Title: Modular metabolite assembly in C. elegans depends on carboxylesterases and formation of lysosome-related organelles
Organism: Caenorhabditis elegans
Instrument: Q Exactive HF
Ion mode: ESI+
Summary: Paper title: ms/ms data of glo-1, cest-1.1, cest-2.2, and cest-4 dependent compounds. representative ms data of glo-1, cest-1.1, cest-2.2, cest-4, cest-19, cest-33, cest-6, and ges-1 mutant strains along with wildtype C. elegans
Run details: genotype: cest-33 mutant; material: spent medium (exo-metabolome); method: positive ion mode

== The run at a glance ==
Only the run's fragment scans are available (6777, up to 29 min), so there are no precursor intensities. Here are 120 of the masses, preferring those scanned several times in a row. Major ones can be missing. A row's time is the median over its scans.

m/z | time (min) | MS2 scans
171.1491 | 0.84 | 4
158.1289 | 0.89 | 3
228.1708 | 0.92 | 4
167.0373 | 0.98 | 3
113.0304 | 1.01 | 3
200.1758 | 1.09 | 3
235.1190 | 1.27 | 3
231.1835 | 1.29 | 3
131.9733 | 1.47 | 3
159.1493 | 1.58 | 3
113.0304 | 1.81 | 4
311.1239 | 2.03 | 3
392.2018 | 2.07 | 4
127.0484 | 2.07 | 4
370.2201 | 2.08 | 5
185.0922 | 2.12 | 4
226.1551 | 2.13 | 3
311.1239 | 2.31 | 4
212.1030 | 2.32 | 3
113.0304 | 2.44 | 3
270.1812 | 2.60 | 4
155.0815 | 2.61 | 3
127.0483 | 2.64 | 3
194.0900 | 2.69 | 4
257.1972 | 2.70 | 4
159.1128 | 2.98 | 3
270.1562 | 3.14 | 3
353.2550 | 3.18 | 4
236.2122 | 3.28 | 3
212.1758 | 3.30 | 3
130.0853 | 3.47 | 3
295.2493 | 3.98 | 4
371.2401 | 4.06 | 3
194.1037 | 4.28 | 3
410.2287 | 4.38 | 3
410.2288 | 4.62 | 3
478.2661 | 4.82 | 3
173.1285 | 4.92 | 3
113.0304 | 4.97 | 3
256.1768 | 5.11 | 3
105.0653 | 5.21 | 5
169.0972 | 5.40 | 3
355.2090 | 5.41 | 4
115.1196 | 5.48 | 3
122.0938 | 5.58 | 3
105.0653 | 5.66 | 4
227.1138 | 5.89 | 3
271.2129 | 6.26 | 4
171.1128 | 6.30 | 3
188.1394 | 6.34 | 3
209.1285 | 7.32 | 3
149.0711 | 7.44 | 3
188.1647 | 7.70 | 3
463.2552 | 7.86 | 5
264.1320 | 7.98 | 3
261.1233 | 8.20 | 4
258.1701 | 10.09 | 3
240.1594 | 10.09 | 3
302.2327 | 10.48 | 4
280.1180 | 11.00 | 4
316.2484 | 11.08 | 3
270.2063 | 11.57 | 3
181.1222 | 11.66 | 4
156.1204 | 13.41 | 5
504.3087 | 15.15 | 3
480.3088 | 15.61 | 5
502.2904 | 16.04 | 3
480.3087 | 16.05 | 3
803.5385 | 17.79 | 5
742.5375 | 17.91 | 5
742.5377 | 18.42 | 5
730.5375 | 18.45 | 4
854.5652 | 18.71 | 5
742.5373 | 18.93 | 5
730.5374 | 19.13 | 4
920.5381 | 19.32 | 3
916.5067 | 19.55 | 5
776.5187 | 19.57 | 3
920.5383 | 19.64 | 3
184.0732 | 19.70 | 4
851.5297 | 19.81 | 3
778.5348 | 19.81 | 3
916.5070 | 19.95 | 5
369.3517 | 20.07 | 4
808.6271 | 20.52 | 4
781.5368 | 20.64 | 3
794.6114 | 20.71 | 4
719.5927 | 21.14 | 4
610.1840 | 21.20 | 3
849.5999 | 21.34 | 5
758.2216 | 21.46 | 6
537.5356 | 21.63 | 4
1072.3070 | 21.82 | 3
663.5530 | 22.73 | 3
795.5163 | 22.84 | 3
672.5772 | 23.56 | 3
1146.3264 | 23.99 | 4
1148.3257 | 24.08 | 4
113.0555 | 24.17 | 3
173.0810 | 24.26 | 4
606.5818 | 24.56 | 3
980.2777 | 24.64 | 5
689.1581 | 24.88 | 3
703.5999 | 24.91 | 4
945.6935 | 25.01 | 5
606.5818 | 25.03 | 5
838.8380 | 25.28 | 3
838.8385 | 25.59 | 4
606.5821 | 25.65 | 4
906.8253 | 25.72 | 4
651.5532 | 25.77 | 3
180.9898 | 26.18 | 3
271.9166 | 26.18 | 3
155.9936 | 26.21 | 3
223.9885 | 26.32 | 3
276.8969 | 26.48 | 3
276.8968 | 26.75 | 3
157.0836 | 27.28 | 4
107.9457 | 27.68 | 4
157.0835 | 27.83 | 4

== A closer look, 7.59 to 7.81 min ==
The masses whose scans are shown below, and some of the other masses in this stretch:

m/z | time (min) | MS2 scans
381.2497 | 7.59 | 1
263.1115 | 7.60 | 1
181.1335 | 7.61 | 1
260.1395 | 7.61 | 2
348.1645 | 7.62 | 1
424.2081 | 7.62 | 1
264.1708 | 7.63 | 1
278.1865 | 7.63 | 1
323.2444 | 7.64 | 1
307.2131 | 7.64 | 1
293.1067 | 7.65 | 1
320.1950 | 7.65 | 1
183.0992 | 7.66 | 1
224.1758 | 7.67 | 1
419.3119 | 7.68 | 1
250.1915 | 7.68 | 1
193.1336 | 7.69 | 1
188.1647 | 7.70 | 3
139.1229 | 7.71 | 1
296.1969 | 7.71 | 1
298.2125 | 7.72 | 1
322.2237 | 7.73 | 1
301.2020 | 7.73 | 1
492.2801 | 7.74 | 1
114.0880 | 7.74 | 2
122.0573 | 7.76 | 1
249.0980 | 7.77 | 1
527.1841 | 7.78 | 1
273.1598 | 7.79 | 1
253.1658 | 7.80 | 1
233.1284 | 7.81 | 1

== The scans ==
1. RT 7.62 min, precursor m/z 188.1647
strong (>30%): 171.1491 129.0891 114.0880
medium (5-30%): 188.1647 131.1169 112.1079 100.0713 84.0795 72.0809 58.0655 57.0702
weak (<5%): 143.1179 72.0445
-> C10H22NO2+; most likely C10H22NO2 as [M]+. No structure assigned. Much of the strong signal is not assigned to this ion.

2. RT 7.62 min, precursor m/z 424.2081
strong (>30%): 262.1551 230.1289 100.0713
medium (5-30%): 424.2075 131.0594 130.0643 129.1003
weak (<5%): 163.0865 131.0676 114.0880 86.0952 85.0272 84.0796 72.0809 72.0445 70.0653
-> Losses from the precursor: C6H10O5 to 262.1551. By mass alone: 131.0594 C8H7N2+, 130.0643 C9H8N+.

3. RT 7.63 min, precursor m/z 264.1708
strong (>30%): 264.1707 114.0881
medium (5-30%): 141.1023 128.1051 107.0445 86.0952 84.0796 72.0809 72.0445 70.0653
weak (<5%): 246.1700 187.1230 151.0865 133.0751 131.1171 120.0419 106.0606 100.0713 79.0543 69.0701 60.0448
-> Best ion formula, uncertain: C14H22N3O2+.

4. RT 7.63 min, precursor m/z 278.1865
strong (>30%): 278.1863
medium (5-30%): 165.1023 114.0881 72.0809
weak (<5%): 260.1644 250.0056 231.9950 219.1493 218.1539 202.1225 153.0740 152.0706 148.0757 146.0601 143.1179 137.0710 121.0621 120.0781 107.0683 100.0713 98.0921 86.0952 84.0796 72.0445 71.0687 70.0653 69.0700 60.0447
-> Best ion formula, uncertain: C15H24N3O2+. Estimated probability 0.61.
Peak assignments:
  60.0447 C2H6NO+
  70.0653 C4H8N+
  72.0445 C3H6NO+
  72.0809 C4H10N+
  84.0796 C5H10N+
  86.0952 C5H12N+
  143.1179 C7H15N2O+
  152.0706 C8H10NO2+
  165.1023 C9H13N2O+
  202.1225 C13H16NO+ (C2H8N2O lost)
  218.1539 C14H20NO+ (CH4N2O lost)
  278.1863 C15H24N3O2+ precursor

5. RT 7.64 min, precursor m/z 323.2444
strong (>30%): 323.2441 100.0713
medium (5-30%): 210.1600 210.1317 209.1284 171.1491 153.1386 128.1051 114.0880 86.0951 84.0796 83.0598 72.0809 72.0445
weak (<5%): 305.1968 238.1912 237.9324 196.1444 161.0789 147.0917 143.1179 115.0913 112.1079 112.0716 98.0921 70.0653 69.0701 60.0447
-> By mass alone: 83.0598 C4H7N2+, 72.0809 C4H10N+, 72.0445 C3H6NO+, 70.0653 C4H8N+.

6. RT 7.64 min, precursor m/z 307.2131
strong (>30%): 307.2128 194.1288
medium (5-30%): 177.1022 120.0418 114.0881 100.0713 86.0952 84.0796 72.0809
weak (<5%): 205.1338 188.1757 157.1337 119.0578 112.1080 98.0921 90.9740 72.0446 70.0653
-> By mass alone: 72.0809 C4H10N+, 70.0653 C4H8N+.

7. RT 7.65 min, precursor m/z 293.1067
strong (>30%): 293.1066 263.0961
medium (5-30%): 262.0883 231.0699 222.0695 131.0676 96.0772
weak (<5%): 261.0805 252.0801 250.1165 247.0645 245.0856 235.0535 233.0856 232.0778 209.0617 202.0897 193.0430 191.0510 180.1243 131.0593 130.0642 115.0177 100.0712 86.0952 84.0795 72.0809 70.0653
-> Losses from the precursor: CH2O to 263.0961. By mass alone: 130.0642 C9H8N+.

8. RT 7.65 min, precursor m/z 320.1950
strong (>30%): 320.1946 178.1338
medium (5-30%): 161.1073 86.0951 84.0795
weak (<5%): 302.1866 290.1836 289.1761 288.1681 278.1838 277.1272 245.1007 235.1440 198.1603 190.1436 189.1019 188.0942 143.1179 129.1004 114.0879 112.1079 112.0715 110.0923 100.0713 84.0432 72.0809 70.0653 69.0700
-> By mass alone: 72.0809 C4H10N+, 70.0653 C4H8N+.

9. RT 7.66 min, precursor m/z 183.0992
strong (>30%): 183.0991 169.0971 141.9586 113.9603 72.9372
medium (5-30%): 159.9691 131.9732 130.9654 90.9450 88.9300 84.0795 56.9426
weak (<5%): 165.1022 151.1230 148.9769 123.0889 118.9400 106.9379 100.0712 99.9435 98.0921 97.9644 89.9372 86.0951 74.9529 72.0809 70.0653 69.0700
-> Reads as inorganic or metal-containing ion. Estimated probability 0.80.

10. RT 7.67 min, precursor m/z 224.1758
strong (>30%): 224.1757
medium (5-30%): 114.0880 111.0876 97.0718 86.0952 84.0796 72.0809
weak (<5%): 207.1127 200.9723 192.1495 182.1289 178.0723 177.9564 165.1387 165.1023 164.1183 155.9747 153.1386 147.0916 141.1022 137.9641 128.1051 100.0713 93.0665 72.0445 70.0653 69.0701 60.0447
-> Ion formula C12H22N3O+; adduct and structure open. This scan alone may not settle the call. Estimated probability 0.92.
Peak assignments:
  60.0447 C2H6NO+
  69.0701 C5H9+
  70.0653 C4H8N+
  72.0445 C3H6NO+
  72.0809 C4H10N+
  84.0796 C5H10N+
  86.0952 C5H12N+
  141.1022 C7H13N2O+ (C5H9N lost)
  147.0916 C9H11N2+
  153.1386 C9H17N2+ (C3H5NO lost)
  164.1183 C9H14N3+ (C3H8O lost)
  165.1023 C9H13N2O+ (C3H9N lost)
  165.1387 C10H17N2+ (C2H5NO lost)
  182.1289 C9H16N3O+ (C3H6 lost)
  192.1495 C11H18N3+ (CH4O lost)
  224.1757 C12H22N3O+ precursor

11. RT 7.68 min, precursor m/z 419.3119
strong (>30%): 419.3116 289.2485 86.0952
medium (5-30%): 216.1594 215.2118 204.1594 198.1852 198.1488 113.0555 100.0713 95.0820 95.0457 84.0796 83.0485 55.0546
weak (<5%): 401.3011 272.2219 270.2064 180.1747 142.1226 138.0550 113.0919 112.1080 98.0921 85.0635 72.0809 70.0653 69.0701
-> Best ion formula, uncertain: C21H43N2O6+. Estimated probability 0.51.
Peak assignments:
  55.0546 C4H7+
  69.0701 C5H9+
  70.0653 C4H8N+
  83.0485 C5H7O+
  84.0796 C5H10N+
  85.0635 C5H9O+
  86.0952 C5H12N+
  198.1488 C11H20NO2+
  198.1852 C12H24NO+
  204.1594 C10H22NO3+
  215.2118 C12H27N2O+
  216.1594 C11H22NO3+
  272.2219 C15H30NO3+
  289.2485 C15H33N2O3+
  419.3116 C21H43N2O6+ precursor

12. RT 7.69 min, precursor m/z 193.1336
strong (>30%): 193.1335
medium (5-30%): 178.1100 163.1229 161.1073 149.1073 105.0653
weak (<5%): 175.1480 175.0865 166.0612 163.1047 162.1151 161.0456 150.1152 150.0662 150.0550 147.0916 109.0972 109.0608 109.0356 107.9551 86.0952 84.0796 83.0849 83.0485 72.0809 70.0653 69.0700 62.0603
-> C11H17N2O+; most likely C11H16N2O as [M+H]+. No structure assigned. Estimated probability 0.72.
Peak assignments:
  62.0603 C2H8NO+
  69.0700 C5H9+
  70.0653 C4H8N+
  72.0809 C4H10N+
  83.0485 C5H7O+
  83.0849 C6H11+
  84.0796 C5H10N+
  86.0952 C5H12N+
  147.0916 C9H11N2+ (C2H6O lost)
  149.1073 C9H13N2+ (C2H4O lost)
  150.1152 C9H14N2+•
  161.1073 C10H13N2+ (CH4O lost)
  162.1151 C10H14N2+•
  163.1229 C10H15N2+ (CH2O lost)
  178.1100 C10H14N2O+•
  193.1335 C11H17N2O+ precursor

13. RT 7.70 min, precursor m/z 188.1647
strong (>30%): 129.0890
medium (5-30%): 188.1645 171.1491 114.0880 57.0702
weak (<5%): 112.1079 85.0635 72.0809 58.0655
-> C10H22NO2+; most likely C10H22NO2 as [M]+. No structure assigned. Much of the strong signal is not assigned to this ion.

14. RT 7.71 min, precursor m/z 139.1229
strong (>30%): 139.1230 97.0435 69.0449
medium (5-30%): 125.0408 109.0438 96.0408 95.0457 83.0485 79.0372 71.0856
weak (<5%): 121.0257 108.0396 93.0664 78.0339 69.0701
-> C8H15N2+; most likely C8H14N2 as [M+H]+. No structure assigned.

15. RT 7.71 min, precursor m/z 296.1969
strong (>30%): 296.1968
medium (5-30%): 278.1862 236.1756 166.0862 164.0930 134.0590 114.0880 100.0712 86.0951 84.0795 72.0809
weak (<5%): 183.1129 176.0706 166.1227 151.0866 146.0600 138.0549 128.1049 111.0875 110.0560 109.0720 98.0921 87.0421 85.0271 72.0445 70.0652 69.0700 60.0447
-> Ion formula C15H26N3O3+; adduct and structure open. Estimated probability 0.99.
Peak assignments:
  60.0447 C2H6NO+
  69.0700 C5H9+
  70.0652 C4H8N+
  72.0445 C3H6NO+
  72.0809 C4H10N+
  84.0795 C5H10N+
  86.0951 C5H12N+
  134.0590 C8H8NO+
  138.0549 C7H8NO2+
  146.0600 C9H8NO+
  151.0866 C8H11N2O+
  164.0930 C9H12N2O+•
  166.0862 C9H12NO2+
  166.1227 C10H16NO+
  183.1129 C9H15N2O2+
  236.1756 C13H22N3O+ (C2H4O2 lost)
  278.1862 C15H24N3O2+ (H2O lost)
  296.1968 C15H26N3O3+ precursor

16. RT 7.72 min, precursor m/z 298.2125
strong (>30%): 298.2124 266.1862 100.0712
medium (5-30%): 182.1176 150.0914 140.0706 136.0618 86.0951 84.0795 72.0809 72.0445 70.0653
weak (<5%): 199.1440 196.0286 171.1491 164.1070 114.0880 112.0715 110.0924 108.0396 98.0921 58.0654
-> Best ion formula, uncertain: C15H28N3O3+. Another ion of the same compound would help confirm this.

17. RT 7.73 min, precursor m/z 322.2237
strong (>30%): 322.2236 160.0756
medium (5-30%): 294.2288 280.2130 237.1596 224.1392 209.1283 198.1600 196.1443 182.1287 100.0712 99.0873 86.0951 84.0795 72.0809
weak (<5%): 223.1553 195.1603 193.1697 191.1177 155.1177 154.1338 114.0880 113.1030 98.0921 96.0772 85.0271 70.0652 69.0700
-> Losses from the precursor: CO to 294.2288, C2H2O to 280.2130. By mass alone: 72.0809 C4H10N+, 70.0652 C4H8N+, 69.0700 C5H9+.

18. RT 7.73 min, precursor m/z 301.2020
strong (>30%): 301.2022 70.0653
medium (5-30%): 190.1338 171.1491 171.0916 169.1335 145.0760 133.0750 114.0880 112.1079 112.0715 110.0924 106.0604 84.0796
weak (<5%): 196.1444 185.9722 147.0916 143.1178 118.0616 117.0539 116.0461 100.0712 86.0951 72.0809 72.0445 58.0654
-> By mass alone: 72.0809 C4H10N+, 70.0653 C4H8N+.

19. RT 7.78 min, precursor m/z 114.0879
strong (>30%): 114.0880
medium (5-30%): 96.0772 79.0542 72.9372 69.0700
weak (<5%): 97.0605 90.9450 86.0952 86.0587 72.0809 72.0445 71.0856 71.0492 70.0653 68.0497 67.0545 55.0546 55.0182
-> Losses from the precursor: NH3 to 97.0605, H2O to 96.0772.

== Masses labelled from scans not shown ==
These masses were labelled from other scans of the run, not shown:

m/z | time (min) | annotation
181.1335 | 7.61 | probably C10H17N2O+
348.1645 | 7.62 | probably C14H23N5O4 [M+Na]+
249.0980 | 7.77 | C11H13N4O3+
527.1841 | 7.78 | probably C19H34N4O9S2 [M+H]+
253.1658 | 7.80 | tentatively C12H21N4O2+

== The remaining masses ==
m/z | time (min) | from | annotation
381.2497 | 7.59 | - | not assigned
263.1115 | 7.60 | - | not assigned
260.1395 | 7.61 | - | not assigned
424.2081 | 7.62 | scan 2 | not assigned
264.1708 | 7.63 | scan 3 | tentatively C14H22N3O2+
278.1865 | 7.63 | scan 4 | tentatively C15H24N3O2+
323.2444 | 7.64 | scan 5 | not assigned
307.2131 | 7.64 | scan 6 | not assigned
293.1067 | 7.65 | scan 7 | not assigned
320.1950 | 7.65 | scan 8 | not assigned
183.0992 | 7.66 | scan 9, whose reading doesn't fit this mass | not assigned
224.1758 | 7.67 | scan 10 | probably C12H22N3O+
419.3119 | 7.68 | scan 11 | tentatively C21H43N2O6+
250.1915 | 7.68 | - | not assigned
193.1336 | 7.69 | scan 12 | probably C11H16N2O [M+H]+
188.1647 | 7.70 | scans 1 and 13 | probably C10H22NO2 [M]+ (the spectrum may be mixed)
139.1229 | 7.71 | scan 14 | probably C8H14N2 [M+H]+
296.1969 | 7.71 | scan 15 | C15H26N3O3+
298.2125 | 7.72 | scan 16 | tentatively C15H28N3O3+
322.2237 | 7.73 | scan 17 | not assigned
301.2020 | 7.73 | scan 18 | not assigned
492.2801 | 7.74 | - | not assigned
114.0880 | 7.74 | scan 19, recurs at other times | not assigned (perhaps background, or a peak's tail)
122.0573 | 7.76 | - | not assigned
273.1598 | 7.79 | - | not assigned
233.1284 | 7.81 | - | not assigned